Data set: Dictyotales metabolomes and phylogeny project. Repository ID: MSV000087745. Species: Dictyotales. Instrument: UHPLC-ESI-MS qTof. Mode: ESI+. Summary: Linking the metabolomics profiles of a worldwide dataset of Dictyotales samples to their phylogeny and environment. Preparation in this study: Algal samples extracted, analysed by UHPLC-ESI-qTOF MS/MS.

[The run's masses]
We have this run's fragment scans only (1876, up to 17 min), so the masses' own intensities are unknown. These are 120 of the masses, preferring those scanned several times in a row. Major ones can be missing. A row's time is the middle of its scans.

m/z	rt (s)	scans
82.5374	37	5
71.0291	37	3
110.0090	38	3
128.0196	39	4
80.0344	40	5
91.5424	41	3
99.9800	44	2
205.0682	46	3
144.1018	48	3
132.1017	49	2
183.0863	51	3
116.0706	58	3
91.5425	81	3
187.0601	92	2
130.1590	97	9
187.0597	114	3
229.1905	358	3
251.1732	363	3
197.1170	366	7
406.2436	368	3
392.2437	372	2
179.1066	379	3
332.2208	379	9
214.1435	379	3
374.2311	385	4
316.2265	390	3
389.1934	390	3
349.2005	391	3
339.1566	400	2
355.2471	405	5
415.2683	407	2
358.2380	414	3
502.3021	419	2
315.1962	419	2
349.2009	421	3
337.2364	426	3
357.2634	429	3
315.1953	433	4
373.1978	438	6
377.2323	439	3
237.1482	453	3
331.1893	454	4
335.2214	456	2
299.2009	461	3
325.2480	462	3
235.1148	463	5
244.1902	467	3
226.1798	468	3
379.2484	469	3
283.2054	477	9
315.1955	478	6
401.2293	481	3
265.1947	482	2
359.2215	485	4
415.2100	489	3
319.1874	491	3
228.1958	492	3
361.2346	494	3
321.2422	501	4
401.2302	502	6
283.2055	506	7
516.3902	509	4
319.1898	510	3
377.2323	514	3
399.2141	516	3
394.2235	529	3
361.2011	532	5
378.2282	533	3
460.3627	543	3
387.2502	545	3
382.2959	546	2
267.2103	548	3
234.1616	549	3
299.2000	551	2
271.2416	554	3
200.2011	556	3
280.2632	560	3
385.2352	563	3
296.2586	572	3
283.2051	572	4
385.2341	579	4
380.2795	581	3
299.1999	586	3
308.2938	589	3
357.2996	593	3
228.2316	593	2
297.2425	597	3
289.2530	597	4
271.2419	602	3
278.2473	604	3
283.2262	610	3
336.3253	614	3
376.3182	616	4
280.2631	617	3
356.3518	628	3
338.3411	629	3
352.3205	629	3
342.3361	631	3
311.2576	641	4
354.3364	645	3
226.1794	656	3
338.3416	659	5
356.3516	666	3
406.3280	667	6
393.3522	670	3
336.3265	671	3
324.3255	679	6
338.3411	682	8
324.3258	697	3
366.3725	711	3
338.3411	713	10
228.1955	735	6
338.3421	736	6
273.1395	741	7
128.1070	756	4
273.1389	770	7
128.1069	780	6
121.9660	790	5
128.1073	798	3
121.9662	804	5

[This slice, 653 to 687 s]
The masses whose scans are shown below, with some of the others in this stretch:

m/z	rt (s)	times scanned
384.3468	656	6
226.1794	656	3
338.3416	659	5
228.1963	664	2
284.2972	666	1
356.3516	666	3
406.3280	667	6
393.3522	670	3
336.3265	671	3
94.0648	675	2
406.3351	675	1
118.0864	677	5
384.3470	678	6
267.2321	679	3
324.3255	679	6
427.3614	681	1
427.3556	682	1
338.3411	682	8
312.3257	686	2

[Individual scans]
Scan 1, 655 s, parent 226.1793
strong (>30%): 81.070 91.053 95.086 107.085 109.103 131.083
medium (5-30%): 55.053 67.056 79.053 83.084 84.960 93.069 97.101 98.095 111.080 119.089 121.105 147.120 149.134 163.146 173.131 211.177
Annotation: Ion formula C13H24NO2+; adduct and structure open. A better scan would help confirm this.

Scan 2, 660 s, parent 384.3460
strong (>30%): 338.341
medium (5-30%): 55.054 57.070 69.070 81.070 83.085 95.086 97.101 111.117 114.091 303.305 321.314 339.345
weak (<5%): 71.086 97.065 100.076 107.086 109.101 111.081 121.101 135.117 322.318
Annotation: Ion C23H46NO3+, likely [M+H]+ of C23H45NO3; structure open. (p = 0.94).
Assigned peaks: 55.054 C4H7+; 57.070 C4H9+; 69.070 C5H9+; 81.070 C6H9+; 83.085 C6H11+; 95.086 C7H11+; 97.101 C7H13+; 100.076 C5H10NO+; 107.086 C8H11+; 109.101 C8H13+; 111.081 C7H11O+; 111.117 C8H15+; 114.091 C6H12NO+; 135.117 C10H15+; 303.305 C22H39+; 321.314 C22H41O+ loss of CH5NO2; 338.341 C22H44NO+ loss of CH2O2
Possible structures for C23H45NO3 [M+H]+ (probability): 23-amino-23-oxotricosanoic acid, NC(=O)CCCCCCCCCCCCCCCCCCCCCC(=O)O (0.09); 2-amino-8-oxotricosanoic acid, CCCCCCCCCCCCCCCC(=O)CCCCCC(N)C(=O)O (0.05); something else (0.86)

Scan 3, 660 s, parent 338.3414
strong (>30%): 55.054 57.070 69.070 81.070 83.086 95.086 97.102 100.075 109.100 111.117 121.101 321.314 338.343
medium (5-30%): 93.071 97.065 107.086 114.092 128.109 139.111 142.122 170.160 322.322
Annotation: C22H43NO, seen as [M+H]+: FA 22:1 amide. Compound class: fatty acid amide.
Assigned peaks: 55.054 C4H7+; 57.070 C4H9+; 69.070 C5H9+; 81.070 C6H9+; 83.086 C6H11+; 93.071 C7H9+; 95.086 C7H11+; 97.065 C6H9O+; 97.102 C7H13+; 100.075 C5H10NO+; 107.086 C8H11+; 109.100 C8H13+; 111.117 C8H15+; 114.092 C6H12NO+; 121.101 C9H13+; 139.111 C9H15O+; 142.122 C8H16NO+; 321.314 C22H41O+ loss of NH3; 338.343 precursor

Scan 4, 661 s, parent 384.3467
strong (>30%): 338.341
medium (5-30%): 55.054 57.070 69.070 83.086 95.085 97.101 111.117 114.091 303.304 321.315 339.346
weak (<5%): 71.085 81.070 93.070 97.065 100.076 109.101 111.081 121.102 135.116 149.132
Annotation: Ion C23H46NO3+, likely [M+H]+ of C23H45NO3; structure open. (p = 0.94). Class: Fatty Acyls.
Assigned peaks: 55.054 C4H7+; 57.070 C4H9+; 69.070 C5H9+; 81.070 C6H9+; 83.086 C6H11+; 95.085 C7H11+; 97.065 C6H9O+; 97.101 C7H13+; 100.076 C5H10NO+; 109.101 C8H13+; 111.081 C7H11O+; 111.117 C8H15+; 114.091 C6H12NO+; 121.102 C9H13+; 135.116 C10H15+; 303.304 C22H39+; 321.315 C22H41O+ loss of CH5NO2; 338.341 C22H44NO+ loss of CH2O2

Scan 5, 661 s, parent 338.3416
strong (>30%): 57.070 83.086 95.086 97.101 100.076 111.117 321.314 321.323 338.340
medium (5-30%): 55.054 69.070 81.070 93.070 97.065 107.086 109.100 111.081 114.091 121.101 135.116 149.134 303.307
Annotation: Ion formula C22H44NO+; adduct and structure open. (p = 1.00). Class: Fatty Acyls.
Assigned peaks: 55.054 C4H7+; 57.070 C4H9+; 69.070 C5H9+; 81.070 C6H9+; 83.086 C6H11+; 93.070 C7H9+; 95.086 C7H11+; 97.065 C6H9O+; 97.101 C7H13+; 100.076 C5H10NO+; 107.086 C8H11+; 109.100 C8H13+; 111.081 C7H11O+; 111.117 C8H15+; 114.091 C6H12NO+; 121.101 C9H13+; 135.116 C10H15+; 321.314 C22H41O+ loss of NH3; 338.340 precursor

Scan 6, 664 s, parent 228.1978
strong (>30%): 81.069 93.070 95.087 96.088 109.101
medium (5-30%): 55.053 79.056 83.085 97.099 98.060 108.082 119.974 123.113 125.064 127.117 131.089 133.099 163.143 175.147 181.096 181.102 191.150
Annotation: Formula: undetermined. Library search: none.

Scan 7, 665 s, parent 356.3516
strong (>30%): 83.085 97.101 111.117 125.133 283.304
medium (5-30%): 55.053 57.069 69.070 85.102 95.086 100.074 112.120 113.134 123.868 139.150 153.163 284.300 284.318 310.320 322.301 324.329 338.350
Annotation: Ion formula C22H46NO2+; adduct and structure open. (p = 1.00).
Assigned peaks: 55.053 C4H7+; 57.069 C4H9+; 69.070 C5H9+; 83.085 C6H11+; 85.102 C6H13+; 95.086 C7H11+; 97.101 C7H13+; 111.117 C8H15+; 125.133 C9H17+; 153.163 C11H21+
Possible structures for C22H42O2 [M+NH4]+ (probability): Phytyl acetate, CC(=O)OCC=C(C)CCCC(C)CCCC(C)CCCC(C)C (0.16); something else (0.84)

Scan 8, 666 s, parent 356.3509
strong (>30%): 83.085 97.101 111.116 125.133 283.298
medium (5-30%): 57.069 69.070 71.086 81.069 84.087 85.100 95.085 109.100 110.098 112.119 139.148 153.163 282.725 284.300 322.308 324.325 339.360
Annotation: Ion formula C22H46NO2+; adduct and structure open. (p = 1.00).
Assigned peaks: 57.069 C4H9+; 69.070 C5H9+; 71.086 C5H11+; 81.069 C6H9+; 83.085 C6H11+; 85.100 C6H13+; 95.085 C7H11+; 97.101 C7H13+; 111.116 C8H15+; 125.133 C9H17+; 139.148 C10H19+; 153.163 C11H21+; 324.325 C21H42NO+ loss of CH4O

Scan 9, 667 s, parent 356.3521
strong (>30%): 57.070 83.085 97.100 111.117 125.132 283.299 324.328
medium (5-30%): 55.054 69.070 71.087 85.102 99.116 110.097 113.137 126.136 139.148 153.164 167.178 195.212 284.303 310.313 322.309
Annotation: Ion formula C22H46NO2+; adduct and structure open. (p = 1.00).
Assigned peaks: 55.054 C4H7+; 57.070 C4H9+; 69.070 C5H9+; 83.085 C6H11+; 85.102 C6H13+; 97.100 C7H13+; 99.116 C7H15+; 111.117 C8H15+; 125.132 C9H17+; 139.148 C10H19+; 153.164 C11H21+; 283.299 C19H39O+ loss of C3H7NO; 322.309 C21H40NO+
Possible structures for C22H42O2 [M+NH4]+ (probability): Phytyl acetate, CC(=O)OCC=C(C)CCCC(C)CCCC(C)CCCC(C)C (0.16); something else (0.84)

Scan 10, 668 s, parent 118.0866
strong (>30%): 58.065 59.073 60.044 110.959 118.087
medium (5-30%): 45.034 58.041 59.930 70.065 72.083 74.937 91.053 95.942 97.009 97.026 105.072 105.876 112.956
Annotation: Ion formula C5H12NO2+; adduct and structure open. (p = 0.92).
Assigned peaks: 45.034 C2H5O+ loss of C3H7NO; 58.065 C3H8N+ loss of C2H4O2; 60.044 C2H6NO+ loss of C3H6O; 70.065 C4H8N+ loss of CH4O2; 118.087 precursor

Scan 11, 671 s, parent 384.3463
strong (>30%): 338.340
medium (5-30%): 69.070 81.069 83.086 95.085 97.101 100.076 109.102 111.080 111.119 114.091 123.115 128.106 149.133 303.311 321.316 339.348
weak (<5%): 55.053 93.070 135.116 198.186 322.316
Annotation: Ion C23H46NO3+, likely [M+H]+ of C23H45NO3; structure open. (p = 0.96).
Assigned peaks: 69.070 C5H9+; 81.069 C6H9+; 83.086 C6H11+; 93.070 C7H9+; 95.085 C7H11+; 97.101 C7H13+; 100.076 C5H10NO+; 111.080 C7H11O+; 114.091 C6H12NO+; 135.116 C10H15+; 149.133 C11H17+; 321.316 C22H41O+ loss of CH5NO2; 338.340 C22H44NO+ loss of CH2O2

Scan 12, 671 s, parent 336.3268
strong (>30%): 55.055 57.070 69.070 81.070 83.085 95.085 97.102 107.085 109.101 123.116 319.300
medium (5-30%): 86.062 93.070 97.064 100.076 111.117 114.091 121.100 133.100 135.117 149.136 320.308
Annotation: Ion C22H42NO+, likely [M+H]+ of C22H41NO; structure open. (p = 0.93).
Assigned peaks: 55.055 C4H7+; 57.070 C4H9+; 69.070 C5H9+; 81.070 C6H9+; 83.085 C6H11+; 93.070 C7H9+; 95.085 C7H11+; 97.102 C7H13+; 100.076 C5H10NO+; 107.085 C8H11+; 109.101 C8H13+; 111.117 C8H15+; 114.091 C6H12NO+; 121.100 C9H13+; 123.116 C9H15+; 135.117 C10H15+; 319.300 C22H39O+ loss of NH3

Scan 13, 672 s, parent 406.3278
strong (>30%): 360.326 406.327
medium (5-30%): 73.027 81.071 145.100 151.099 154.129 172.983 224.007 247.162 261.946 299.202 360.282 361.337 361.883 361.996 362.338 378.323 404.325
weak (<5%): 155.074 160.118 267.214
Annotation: Ion C23H45NNaO3+, likely [M+Na]+ of C23H45NO3; structure open. This ion alone may not settle the call. (p = 0.92).
Assigned peaks: 151.099 C9H13NO+•; 360.326 C22H43NNaO+ loss of CH2O2; 362.338 C22H45NNaO+ loss of CO2

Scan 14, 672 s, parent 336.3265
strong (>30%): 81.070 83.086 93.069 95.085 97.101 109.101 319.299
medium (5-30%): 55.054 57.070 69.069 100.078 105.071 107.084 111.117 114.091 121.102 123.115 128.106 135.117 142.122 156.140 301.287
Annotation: Ion C22H42NO+, likely [M+H]+ of C22H41NO; structure open. (p = 0.91).
Assigned peaks: 55.054 C4H7+; 57.070 C4H9+; 69.069 C5H9+; 81.070 C6H9+; 83.086 C6H11+; 93.069 C7H9+; 95.085 C7H11+; 97.101 C7H13+; 109.101 C8H13+; 111.117 C8H15+; 114.091 C6H12NO+; 121.102 C9H13+; 135.117 C10H15+; 142.122 C8H16NO+; 319.299 C22H39O+ loss of NH3

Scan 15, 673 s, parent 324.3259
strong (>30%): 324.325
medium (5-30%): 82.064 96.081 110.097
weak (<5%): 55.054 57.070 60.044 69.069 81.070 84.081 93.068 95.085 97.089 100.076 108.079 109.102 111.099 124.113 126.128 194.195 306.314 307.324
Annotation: Ion formula probably C21H42NO+. (p = 0.65).
Assigned peaks: 55.054 C4H7+; 57.070 C4H9+; 60.044 C2H6NO+; 69.069 C5H9+; 81.070 C6H9+; 82.064 C5H8N+; 84.081 C5H10N+; 95.085 C7H11+; 96.081 C6H10N+; 100.076 C5H10NO+; 109.102 C8H13+; 110.097 C7H12N+; 124.113 C8H14N+; 126.128 C8H16N+; 306.314 C21H40N+ loss of H2O; 324.325 precursor

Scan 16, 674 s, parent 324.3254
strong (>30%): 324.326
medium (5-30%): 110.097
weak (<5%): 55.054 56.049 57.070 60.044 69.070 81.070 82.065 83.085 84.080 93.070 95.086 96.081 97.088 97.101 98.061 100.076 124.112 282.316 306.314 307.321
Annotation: Ion formula probably C21H42NO+. (p = 0.65).
Assigned peaks: 55.054 C4H7+; 56.049 C3H6N+; 57.070 C4H9+; 60.044 C2H6NO+; 69.070 C5H9+; 81.070 C6H9+; 82.065 C5H8N+; 83.085 C6H11+; 84.080 C5H10N+; 93.070 C7H9+; 95.086 C7H11+; 96.081 C6H10N+; 97.101 C7H13+; 100.076 C5H10NO+; 110.097 C7H12N+; 124.112 C8H14N+; 282.316 C19H40N+ loss of C2H2O; 306.314 C21H40N+ loss of H2O; 324.326 precursor

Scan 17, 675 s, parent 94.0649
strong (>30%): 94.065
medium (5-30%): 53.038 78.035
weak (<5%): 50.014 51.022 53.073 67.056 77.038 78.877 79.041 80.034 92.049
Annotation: Ion formula C6H8N+; adduct and structure open. (p = 1.00). Class: Pyridines and derivatives.
Assigned peaks: 50.014 C4H2+•; 51.022 C4H3+ loss of C2H5N; 53.038 C4H5+ loss of C2H3N; 78.035 C5H4N+ loss of CH4; 94.065 precursor

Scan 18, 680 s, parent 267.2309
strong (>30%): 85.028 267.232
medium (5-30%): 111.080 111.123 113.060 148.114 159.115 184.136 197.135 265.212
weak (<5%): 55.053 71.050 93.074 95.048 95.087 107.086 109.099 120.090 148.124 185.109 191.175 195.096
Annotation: Ion formula C17H31O2+; adduct and structure open. (p = 0.91).
Assigned peaks: 55.053 C4H7+; 71.050 C4H7O+; 85.028 C4H5O2+; 107.086 C8H11+; 111.080 C7H11O+; 113.060 C6H9O2+; 267.232 precursor
Possible structures for C17H30O2 [M+H]+ (probability): Hydroprene, CCOC(=O)C=C(C)C=CCC(C)CCCC(C)C (0.46); something else (0.54)

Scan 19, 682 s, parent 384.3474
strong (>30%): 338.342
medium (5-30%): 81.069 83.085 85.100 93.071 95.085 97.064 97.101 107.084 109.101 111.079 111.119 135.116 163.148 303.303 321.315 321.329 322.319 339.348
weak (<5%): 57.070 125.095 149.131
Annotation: Ion C23H46NO3+, likely [M+H]+ of C23H45NO3; structure open. (p = 0.98).
Assigned peaks: 57.070 C4H9+; 81.069 C6H9+; 83.085 C6H11+; 85.100 C6H13+; 93.071 C7H9+; 95.085 C7H11+; 97.064 C6H9O+; 97.101 C7H13+; 109.101 C8H13+; 111.079 C7H11O+; 163.148 C12H19+; 321.315 C22H41O+ loss of CH5NO2; 338.342 C22H44NO+ loss of CH2O2

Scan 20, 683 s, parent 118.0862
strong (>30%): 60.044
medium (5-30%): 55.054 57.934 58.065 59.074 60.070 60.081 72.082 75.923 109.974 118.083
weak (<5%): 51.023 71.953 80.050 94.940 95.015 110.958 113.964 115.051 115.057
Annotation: Ion formula C5H12NO2+; adduct and structure open. (p = 0.91).
Assigned peaks: 51.023 C4H3+; 55.054 C4H7+ loss of CH5NO2; 58.065 C3H8N+ loss of C2H4O2; 60.044 C2H6NO+ loss of C3H6O; 60.081 C3H10N+ loss of C2H2O2; 72.082 C4H10N+ loss of CH2O2

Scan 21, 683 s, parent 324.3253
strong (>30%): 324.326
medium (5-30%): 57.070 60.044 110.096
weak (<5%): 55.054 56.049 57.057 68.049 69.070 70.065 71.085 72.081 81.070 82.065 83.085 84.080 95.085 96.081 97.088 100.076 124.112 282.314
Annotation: Ion formula probably C21H42NO+. (p = 0.65).
Assigned peaks: 55.054 C4H7+; 56.049 C3H6N+; 57.070 C4H9+; 60.044 C2H6NO+; 68.049 C4H6N+; 69.070 C5H9+; 70.065 C4H8N+; 71.085 C5H11+; 72.081 C4H10N+; 81.070 C6H9+; 82.065 C5H8N+; 83.085 C6H11+; 84.080 C5H10N+; 95.085 C7H11+; 96.081 C6H10N+; 100.076 C5H10NO+; 110.096 C7H12N+; 124.112 C8H14N+; 282.314 C19H40N+ loss of C2H2O; 324.326 precursor

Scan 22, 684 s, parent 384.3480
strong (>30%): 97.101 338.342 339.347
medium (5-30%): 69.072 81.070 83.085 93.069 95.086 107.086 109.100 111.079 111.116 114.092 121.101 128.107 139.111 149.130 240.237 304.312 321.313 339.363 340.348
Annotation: Ion formula C23H46NO3+; adduct and structure open. (p = 0.95).
Assigned peaks: 81.070 C6H9+; 83.085 C6H11+; 93.069 C7H9+; 95.086 C7H11+; 97.101 C7H13+; 107.086 C8H11+; 111.116 C8H15+; 114.092 C6H12NO+; 121.101 C9H13+; 128.107 C7H14NO+; 139.111 C9H15O+; 338.342 C22H44NO+ loss of CH2O2

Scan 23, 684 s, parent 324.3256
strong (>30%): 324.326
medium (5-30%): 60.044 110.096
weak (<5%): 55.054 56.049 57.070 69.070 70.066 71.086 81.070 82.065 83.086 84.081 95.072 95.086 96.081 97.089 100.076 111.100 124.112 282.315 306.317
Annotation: Ion formula probably C21H42NO+. (p = 0.65).
Assigned peaks: 55.054 C4H7+; 56.049 C3H6N+; 57.070 C4H9+; 60.044 C2H6NO+; 69.070 C5H9+; 70.066 C4H8N+; 71.086 C5H11+; 81.070 C6H9+; 82.065 C5H8N+; 83.086 C6H11+; 84.081 C5H10N+; 95.086 C7H11+; 96.081 C6H10N+; 100.076 C5H10NO+; 110.096 C7H12N+; 124.112 C8H14N+; 282.315 C19H40N+ loss of C2H2O; 324.326 precursor

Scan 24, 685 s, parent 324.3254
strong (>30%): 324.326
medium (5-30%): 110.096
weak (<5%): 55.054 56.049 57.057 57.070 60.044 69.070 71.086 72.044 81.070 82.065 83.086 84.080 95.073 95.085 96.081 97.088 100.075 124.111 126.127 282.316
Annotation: Ion formula probably C21H42NO+. (p = 0.65).
Assigned peaks: 55.054 C4H7+; 56.049 C3H6N+; 57.070 C4H9+; 60.044 C2H6NO+; 69.070 C5H9+; 71.086 C5H11+; 72.044 C3H6NO+; 81.070 C6H9+; 82.065 C5H8N+; 83.086 C6H11+; 84.080 C5H10N+; 95.085 C7H11+; 96.081 C6H10N+; 100.075 C5H10NO+; 110.096 C7H12N+; 124.111 C8H14N+; 126.127 C8H16N+; 282.316 C19H40N+ loss of C2H2O; 324.326 precursor

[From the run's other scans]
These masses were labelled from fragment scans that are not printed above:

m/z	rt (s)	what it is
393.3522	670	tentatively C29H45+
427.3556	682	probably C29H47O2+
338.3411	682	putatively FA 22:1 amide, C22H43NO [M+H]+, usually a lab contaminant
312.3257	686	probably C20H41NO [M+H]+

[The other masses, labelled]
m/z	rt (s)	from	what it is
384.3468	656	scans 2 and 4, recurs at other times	probably C23H45NO3 [M+H]+ (perhaps background, or a peak's tail)
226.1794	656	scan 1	probably C13H24NO2+
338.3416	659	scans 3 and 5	putatively FA 22:1 amide, C22H43NO [M+H]+, usually a lab contaminant
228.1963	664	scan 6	unknown
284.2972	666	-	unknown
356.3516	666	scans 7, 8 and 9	C22H46NO2+
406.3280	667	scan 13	probably C23H45NO3 [M+Na]+
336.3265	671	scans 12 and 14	probably C22H41NO [M+H]+
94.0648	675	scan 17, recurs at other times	C6H8N+ (perhaps background, or a peak's tail)
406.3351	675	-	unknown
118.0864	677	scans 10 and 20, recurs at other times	C5H12NO2+ (perhaps background, or a peak's tail)
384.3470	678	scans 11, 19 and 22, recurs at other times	probably C23H45NO3 [M+H]+ (perhaps background, or a peak's tail)
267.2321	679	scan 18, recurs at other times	C17H31O2+ (perhaps background, or a peak's tail)
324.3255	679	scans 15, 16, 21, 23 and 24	tentatively C21H42NO+
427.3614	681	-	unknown